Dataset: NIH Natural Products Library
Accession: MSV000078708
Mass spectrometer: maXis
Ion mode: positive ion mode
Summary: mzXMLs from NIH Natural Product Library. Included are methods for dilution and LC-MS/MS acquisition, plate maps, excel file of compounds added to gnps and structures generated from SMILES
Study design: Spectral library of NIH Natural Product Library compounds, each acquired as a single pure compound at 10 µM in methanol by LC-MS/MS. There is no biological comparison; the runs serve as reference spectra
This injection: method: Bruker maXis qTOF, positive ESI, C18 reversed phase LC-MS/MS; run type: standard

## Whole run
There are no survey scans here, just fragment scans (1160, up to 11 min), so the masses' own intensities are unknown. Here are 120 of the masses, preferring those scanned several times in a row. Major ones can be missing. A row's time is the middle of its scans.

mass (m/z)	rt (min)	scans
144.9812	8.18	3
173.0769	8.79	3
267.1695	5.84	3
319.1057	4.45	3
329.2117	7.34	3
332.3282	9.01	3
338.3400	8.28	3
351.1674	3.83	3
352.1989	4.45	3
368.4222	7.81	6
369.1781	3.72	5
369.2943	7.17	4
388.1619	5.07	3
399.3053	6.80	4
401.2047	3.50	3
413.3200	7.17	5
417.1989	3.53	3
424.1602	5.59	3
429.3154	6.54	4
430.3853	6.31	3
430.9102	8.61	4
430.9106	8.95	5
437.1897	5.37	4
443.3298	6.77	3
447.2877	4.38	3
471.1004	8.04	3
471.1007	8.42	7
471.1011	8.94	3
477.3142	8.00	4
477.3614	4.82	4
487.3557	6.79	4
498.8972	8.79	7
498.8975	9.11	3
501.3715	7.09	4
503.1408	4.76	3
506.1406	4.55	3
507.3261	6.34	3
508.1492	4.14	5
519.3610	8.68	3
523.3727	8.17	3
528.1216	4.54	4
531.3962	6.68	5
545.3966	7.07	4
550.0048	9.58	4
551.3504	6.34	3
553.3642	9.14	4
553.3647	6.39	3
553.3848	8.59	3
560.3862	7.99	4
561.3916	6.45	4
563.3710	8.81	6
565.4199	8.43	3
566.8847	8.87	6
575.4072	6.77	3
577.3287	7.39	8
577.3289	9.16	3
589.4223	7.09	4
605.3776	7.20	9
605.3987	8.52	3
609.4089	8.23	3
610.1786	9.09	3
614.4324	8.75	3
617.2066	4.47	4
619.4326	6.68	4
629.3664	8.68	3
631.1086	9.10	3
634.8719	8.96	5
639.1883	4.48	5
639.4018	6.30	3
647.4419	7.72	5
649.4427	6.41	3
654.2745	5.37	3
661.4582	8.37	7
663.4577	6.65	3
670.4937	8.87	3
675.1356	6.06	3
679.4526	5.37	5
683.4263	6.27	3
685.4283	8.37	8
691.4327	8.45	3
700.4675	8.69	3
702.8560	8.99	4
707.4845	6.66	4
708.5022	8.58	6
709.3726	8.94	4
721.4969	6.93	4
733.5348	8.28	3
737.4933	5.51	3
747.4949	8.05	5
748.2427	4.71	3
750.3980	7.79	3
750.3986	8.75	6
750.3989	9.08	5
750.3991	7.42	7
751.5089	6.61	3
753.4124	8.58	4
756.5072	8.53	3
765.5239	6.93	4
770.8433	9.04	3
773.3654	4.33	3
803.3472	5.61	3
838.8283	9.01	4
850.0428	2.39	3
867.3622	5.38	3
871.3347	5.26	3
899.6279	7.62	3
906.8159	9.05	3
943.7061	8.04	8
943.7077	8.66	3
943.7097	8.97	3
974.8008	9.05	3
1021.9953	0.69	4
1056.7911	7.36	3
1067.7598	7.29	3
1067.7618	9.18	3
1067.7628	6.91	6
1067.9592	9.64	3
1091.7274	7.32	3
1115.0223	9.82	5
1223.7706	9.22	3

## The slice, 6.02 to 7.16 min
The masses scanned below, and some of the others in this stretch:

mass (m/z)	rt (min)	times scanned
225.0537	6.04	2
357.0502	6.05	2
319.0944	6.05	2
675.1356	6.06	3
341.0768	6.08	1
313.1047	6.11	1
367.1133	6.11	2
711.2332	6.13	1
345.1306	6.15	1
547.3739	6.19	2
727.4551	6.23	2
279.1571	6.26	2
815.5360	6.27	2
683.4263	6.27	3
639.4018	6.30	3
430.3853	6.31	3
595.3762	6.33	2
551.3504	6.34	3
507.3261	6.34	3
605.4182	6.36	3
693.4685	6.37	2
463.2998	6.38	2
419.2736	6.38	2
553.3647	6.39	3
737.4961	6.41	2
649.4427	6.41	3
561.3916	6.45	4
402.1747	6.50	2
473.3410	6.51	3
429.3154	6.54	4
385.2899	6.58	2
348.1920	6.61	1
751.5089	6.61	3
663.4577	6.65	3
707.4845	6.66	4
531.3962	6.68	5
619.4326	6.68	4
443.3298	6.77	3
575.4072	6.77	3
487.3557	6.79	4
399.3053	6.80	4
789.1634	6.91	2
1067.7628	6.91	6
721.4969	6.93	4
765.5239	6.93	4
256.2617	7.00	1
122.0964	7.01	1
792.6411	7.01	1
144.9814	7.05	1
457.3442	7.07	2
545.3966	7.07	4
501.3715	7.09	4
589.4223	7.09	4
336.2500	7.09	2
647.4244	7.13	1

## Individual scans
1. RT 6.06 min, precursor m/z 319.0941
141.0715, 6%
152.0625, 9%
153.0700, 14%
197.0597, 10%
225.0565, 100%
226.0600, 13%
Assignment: [M+H]+ of C20H14O4, probably Phenolphthalein, O=C1OC(c2ccc(O)cc2)(c2ccc(O)cc2)c2ccccc21.
Annotated peaks:
225.0565 C14H9O3+ from *C1(c2ccc(O)cc2)OC(=O)c2ccccc21
197.0597 C13H9O2+
153.0700 C12H9+
141.0715 C11H9+
Candidates for C20H14O4 [M+H]+, with the chance of each:
Phenolphthalein, O=C1OC(c2ccc(O)cc2)(c2ccc(O)cc2)c2ccccc21, p=0.74
2,10-dihydroxy-10-(4-hydroxyphenyl)anthracen-9-one, O=C1c2ccccc2C(O)(c2ccc(O)cc2)c2ccc(O)cc21, p=0.04
not listed, p=0.22

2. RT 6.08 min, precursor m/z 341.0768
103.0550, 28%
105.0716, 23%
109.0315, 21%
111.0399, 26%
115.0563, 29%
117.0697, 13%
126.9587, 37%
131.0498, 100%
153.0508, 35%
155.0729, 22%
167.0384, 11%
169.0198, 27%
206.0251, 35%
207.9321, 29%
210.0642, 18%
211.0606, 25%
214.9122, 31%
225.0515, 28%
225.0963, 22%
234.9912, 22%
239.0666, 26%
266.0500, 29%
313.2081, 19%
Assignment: Appears at about the same time as scan 1, and together they fit one molecule, C20H14O4, as [M+H]+ there and [M+Na]+ here. So this ion is probably C20H14NaO4+.

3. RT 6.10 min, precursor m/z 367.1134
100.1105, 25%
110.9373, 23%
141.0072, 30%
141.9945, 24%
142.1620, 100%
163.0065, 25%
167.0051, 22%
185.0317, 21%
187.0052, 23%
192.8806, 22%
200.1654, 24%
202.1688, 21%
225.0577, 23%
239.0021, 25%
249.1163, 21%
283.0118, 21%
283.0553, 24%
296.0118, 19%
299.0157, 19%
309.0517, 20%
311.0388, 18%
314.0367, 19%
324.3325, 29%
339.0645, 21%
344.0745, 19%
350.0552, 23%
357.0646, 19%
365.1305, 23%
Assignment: Tentative composition C19H20NaO6+. Another ion of the same compound would help confirm this. Some main peaks are unassigned, so the spectrum may be mixed.

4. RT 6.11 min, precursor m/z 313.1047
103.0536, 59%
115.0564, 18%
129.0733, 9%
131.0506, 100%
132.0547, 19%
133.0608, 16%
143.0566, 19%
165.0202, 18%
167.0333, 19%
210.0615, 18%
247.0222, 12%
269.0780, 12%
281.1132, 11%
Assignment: Candidate ion formulas, none certain: C13H17N2O7+ 0.14. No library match.

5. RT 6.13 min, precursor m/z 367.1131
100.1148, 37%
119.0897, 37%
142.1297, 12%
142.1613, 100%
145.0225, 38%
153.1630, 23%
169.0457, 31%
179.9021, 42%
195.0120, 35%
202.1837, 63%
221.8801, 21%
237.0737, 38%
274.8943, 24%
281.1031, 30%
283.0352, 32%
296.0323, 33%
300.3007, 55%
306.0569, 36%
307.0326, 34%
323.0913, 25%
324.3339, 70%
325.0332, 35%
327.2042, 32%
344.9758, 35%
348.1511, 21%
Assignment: Tentative composition C19H20NaO6+. Another ion of the same compound would help confirm this. Some main peaks are unassigned, so the spectrum may be mixed.

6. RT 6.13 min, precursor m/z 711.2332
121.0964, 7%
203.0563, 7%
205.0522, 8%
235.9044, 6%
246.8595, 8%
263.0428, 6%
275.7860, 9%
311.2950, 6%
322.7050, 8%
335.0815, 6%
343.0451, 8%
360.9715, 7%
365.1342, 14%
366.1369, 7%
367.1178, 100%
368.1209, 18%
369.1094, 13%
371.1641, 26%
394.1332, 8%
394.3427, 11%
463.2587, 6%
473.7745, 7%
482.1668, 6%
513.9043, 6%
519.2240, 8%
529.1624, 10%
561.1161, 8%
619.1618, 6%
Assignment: [2M+Na]+ of C19H20O6, probably COCOc1cc(O)c(C(=O)C=Cc2ccccc2)c(OCOC)c1. Another ion of the same compound would help confirm this.
Annotated peaks:
529.1624 C32H26NaO6+
463.2587 C31H36NaO2+
263.0428 C9H11O9+
205.0522 C11H9O4+
203.0563 C8H11O6+

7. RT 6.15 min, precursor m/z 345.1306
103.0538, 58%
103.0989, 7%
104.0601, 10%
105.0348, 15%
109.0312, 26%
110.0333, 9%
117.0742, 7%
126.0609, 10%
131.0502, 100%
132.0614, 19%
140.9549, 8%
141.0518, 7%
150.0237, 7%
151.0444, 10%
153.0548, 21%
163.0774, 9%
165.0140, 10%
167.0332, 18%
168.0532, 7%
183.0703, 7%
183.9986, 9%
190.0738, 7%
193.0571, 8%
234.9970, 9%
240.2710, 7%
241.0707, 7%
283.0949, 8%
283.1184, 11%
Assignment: Elutes with scan 6, and the two masses fit one molecule, C19H20O6, as [2M+Na]+ there and [M+H]+ here. [M+H]+ of C19H20O6, probably COCOc1cc(O)c(C(=O)C=Cc2ccccc2)c(OCOC)c1.
Annotated peaks:
283.0949 C17H15O4+
241.0707 C11H13O6+ from *C(=O)c1c(O)cc(OCOC)cc1OCOC
167.0332 C8H7O4+
163.0774 C10H11O2+
153.0548 C8H9O3+
131.0502 C9H7O+ from *C(=O)C=Cc1ccccc1
105.0348 C7H5O+ benzoyl
103.0538 C8H7+ from *C=Cc1ccccc1
Candidates for C19H20O6 [M+H]+, with the chance of each:
COCOc1cc(O)c(C(=O)C=Cc2ccccc2)c(OCOC)c1, p=0.82
not listed, p=0.18

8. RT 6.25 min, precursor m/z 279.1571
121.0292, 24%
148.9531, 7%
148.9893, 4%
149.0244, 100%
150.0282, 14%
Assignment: Ion C16H23O4+, likely [M+H]+ of C16H22O4; structure open.
Annotated peaks:
149.0244 C8H5O3+
121.0292 C7H5O2+

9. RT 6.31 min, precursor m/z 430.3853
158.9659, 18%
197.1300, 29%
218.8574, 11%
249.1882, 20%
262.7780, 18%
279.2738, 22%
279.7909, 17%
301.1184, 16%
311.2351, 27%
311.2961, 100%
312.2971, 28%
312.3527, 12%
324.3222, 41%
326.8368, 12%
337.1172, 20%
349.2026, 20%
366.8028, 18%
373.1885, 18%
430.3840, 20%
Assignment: Tentative composition C25H52NO4+. This scan alone may not settle the call. Some main peaks are unassigned, so the spectrum may be mixed.

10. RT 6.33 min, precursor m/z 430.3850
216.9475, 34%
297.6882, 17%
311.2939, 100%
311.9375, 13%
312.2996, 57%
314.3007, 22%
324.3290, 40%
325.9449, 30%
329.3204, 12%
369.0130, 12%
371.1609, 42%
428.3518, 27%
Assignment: Tentative composition C25H52NO4+. This scan alone may not settle the call.
Annotated peaks:
329.3204 C24H41+
324.3290 C21H42NO+
311.2939 C20H39O2+

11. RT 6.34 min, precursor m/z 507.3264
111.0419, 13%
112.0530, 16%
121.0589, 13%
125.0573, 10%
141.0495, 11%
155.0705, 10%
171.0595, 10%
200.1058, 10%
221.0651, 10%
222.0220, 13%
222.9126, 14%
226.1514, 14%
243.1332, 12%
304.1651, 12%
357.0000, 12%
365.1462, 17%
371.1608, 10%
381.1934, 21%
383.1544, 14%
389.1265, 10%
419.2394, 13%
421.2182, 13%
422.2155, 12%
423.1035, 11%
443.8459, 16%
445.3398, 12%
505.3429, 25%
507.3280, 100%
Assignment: Tentative composition C29H47O7+. This scan alone may not settle the call. Some main peaks are unassigned, so the spectrum may be mixed.

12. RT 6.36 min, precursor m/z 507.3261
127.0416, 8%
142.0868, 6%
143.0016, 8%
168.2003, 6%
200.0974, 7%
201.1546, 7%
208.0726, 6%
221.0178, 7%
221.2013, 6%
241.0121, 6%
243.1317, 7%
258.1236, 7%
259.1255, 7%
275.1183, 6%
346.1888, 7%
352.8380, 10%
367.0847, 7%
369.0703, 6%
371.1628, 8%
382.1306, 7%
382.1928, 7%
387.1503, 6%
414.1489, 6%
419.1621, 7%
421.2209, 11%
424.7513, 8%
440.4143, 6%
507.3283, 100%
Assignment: Tentative composition C29H47O7+. This scan alone may not settle the call.

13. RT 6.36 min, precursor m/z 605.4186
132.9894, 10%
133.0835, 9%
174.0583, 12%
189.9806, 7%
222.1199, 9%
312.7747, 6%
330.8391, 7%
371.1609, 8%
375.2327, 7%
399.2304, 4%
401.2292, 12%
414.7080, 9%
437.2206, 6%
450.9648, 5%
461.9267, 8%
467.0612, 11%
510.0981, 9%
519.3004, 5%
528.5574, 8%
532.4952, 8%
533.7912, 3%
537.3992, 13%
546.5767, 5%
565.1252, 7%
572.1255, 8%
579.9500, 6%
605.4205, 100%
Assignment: Tentative composition C30H62NaO10+. Another ion of the same compound would help confirm this.

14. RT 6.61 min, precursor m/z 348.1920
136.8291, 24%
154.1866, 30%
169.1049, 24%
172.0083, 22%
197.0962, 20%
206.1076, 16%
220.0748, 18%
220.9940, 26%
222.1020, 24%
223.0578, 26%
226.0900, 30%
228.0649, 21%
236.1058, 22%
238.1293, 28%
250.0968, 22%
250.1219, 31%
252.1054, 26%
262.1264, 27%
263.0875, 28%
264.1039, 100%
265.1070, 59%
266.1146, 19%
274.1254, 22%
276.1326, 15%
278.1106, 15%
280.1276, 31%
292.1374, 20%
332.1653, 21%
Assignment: Ion C23H26NO2+, likely [M+H]+ of C23H25NO2; structure open. This scan alone may not settle the call.
Annotated peaks:
332.1653 C22H22NO2+
292.1374 C19H18NO2+
274.1254 C19H16NO+
264.1039 C17H14NO2+
262.1264 C18H16NO+
252.1054 C16H14NO2+
250.1219 C17H16NO+
236.1058 C16H14NO+
220.0748 C15H10NO+
197.0962 C14H13O+
Candidates for C23H25NO2 [M+H]+, with the chance of each:
Mahanine, CC(C)=CCCC1(C)C=Cc2c(c(C)cc3c2[nH]c2cc(O)ccc23)O1, p=0.13
Pyrafoline D, CC(C)=CCCC1(C)C=Cc2c(ccc3c2[nH]c2cc(O)c(C)cc23)O1, p=0.06
CC(C)=CCCC1(C)C=Cc2cc3c(cc2O1)[nH]c1cc(O)c(C)cc13, p=0.04
not listed, p=0.77

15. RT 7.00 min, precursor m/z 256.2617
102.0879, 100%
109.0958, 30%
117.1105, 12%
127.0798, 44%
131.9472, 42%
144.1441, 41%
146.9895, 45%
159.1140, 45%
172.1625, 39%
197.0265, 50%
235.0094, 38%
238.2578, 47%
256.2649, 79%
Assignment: Tentative composition C16H34NO+. This scan alone may not settle the call. Some main peaks are unassigned, so the spectrum may be mixed.

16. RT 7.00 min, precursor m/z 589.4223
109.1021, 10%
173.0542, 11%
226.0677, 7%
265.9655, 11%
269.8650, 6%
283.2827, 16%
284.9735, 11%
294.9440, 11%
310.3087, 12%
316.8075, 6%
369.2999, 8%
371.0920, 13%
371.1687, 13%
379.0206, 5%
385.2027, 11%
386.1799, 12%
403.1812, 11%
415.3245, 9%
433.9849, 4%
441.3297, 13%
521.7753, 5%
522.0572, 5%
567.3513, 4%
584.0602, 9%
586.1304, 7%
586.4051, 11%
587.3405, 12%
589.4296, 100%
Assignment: Fragments with one fitting formula: 173.0542 C6H9N2O4+, 109.1021 C8H13+. No confident formula. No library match.

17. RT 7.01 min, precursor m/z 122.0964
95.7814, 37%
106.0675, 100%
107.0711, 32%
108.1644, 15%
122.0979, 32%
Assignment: Tentative composition C8H12N+. This scan alone may not settle the call. Some main peaks are unassigned, so the spectrum may be mixed.

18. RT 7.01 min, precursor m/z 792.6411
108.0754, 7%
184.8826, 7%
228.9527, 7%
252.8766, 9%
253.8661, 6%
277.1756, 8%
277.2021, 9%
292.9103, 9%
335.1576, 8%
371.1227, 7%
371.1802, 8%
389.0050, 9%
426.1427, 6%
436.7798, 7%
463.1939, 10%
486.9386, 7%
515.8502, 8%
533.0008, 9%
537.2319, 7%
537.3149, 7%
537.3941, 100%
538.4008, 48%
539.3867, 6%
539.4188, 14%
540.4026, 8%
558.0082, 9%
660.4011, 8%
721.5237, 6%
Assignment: Tentative composition C49H87NNaO5+. Another ion of the same compound would help confirm this.
Annotated peaks:
537.3941 C33H54NaO4+
277.2021 C14H29O5+
277.1756 C15H26NaO3+

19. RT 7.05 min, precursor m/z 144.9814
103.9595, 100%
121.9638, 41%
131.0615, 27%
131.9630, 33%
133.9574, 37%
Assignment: Tentative composition C2H7ClO3P+. Some main peaks are unassigned, so the spectrum may be mixed.

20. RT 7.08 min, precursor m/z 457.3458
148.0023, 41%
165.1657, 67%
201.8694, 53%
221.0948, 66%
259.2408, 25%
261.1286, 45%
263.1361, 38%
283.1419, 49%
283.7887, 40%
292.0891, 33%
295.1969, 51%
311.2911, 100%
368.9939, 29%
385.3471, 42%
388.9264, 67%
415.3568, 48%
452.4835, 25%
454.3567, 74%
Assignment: Mass differences fit C6H10O4 to 311.2911. Fragments with one fitting formula: 165.1657 C12H21+. No confident formula. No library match.

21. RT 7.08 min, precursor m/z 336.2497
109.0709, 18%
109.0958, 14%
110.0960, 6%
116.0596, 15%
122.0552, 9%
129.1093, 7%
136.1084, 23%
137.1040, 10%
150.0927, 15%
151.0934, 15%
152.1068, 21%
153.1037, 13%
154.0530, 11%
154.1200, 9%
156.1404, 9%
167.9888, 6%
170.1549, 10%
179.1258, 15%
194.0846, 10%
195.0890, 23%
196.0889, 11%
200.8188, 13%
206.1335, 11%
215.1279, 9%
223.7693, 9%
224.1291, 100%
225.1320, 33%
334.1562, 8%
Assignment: Composition C20H34NO3+; not identified further. This scan alone may not settle the call. Some main peaks are unassigned, so the spectrum may be mixed.

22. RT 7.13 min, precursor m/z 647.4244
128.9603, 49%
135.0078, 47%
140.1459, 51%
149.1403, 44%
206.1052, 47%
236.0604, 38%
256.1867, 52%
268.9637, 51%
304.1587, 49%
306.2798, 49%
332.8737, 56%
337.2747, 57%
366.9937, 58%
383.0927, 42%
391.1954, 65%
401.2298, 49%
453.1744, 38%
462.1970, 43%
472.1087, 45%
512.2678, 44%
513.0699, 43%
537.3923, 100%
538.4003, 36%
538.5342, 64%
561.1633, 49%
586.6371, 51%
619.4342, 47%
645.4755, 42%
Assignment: Mass differences fit CO to 619.4342. Fragments with one fitting formula: 149.1403 C5H17N4O+. No confident formula. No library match.

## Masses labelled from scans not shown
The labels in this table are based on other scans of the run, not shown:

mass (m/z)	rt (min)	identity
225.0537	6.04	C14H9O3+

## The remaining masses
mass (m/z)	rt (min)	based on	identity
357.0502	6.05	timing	probably [M+K]+ of the molecule that gives 319.0944 (likely Phenolphthalein), usually a lab contaminant
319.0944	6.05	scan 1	likely Phenolphthalein, C20H14O4 [M+H]+, usually a lab contaminant
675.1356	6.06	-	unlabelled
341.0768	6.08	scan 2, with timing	probably [M+Na]+ of the molecule that gives 319.0944 (likely Phenolphthalein), usually a lab contaminant
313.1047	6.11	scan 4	unlabelled
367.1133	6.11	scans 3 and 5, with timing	probably [M+Na]+ of the molecule that gives 345.1306 (likely COCOc1cc(O)c(C(=O)C=Cc2ccccc2)c(OCOC)c1)
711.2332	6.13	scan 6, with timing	probably [2M+Na]+ of the molecule that gives 345.1306 (likely COCOc1cc(O)c(C(=O)C=Cc2ccccc2)c(OCOC)c1)
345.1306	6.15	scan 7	likely COCOc1cc(O)c(C(=O)C=Cc2ccccc2)c(OCOC)c1, C19H20O6 [M+H]+
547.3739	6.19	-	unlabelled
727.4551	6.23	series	likely a PEG-type polymer or detergent, one of a series with steps of C2H4O
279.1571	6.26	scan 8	probably C16H22O4 [M+H]+
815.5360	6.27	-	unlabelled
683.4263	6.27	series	likely a PEG-type polymer or detergent, one of a series with steps of C2H4O
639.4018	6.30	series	likely a PEG-type polymer or detergent, one of a series with steps of C2H4O
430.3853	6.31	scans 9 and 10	tentatively C25H52NO4+ (the spectrum may be mixed)
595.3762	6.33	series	likely a PEG-type polymer or detergent, one of a series with steps of C2H4O
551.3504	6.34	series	likely a PEG-type polymer or detergent, one of a series with steps of C2H4O
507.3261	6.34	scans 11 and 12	tentatively C29H47O7+ (the spectrum may be mixed), in a PEG-type series, so probably a contaminant
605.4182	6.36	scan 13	tentatively C30H62NaO10+, in a PEG-type series, so probably a contaminant
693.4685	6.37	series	likely a PEG-type polymer or detergent, one of a series with steps of C2H4O
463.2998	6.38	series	likely a PEG-type polymer or detergent, one of a series with steps of C2H4O
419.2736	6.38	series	likely a PEG-type polymer or detergent, one of a series with steps of C2H4O
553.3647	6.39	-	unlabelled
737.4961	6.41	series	likely a PEG-type polymer or detergent, one of a series with steps of C2H4O
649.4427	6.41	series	likely a PEG-type polymer or detergent, one of a series with steps of C2H4O
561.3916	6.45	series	likely a PEG-type polymer or detergent, one of a series with steps of C2H4O
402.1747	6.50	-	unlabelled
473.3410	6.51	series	likely a PEG-type polymer or detergent, one of a series with steps of C2H4O
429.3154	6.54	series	likely a PEG-type polymer or detergent, one of a series with steps of C2H4O
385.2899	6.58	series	likely a PEG-type polymer or detergent, one of a series with steps of C2H4O
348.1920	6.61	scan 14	probably C23H25NO2 [M+H]+
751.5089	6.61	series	likely a PEG-type polymer or detergent, one of a series with steps of C2H4O
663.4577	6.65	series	likely a PEG-type polymer or detergent, one of a series with steps of C2H4O
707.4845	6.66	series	likely a PEG-type polymer or detergent, one of a series with steps of C2H4O
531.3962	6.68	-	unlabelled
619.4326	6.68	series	likely a PEG-type polymer or detergent, one of a series with steps of C2H4O
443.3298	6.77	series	likely a PEG-type polymer or detergent, one of a series with steps of C2H4O
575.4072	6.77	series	likely a PEG-type polymer or detergent, one of a series with steps of C2H4O
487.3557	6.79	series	likely a PEG-type polymer or detergent, one of a series with steps of C2H4O
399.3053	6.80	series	likely a PEG-type polymer or detergent, one of a series with steps of C2H4O
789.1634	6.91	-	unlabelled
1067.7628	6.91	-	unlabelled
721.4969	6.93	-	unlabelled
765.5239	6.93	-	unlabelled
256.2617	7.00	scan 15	tentatively C16H34NO+ (the spectrum may be mixed)
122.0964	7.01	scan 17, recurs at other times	tentatively C8H12N+ (the spectrum may be mixed) (perhaps background, or a peak's tail)
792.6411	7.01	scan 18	tentatively C49H87NNaO5+
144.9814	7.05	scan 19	tentatively C2H7ClO3P+ (the spectrum may be mixed)
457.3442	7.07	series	likely a PEG-type polymer or detergent, one of a series with steps of C2H4O
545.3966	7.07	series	likely a PEG-type polymer or detergent, one of a series with steps of C2H4O
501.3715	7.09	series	likely a PEG-type polymer or detergent, one of a series with steps of C2H4O
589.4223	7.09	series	likely a PEG-type polymer or detergent, one of a series with steps of C2H4O
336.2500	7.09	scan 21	probably C20H34NO3+ (the spectrum may be mixed)
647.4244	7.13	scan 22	unlabelled

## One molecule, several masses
- At 6.05 min, 3 masses probably come from one molecule, likely Phenolphthalein (C20H14O4), usually a lab contaminant: 319.0944 [M+H]+, 341.0768 [M+Na]+ and 357.0502 [M+K]+.
- At 6.15 min, 3 masses probably come from one molecule, likely COCOc1cc(O)c(C(=O)C=Cc2ccccc2)c(OCOC)c1 (C19H20O6): 345.1306 [M+H]+, 367.1133 [M+Na]+ and 711.2332 [2M+Na]+.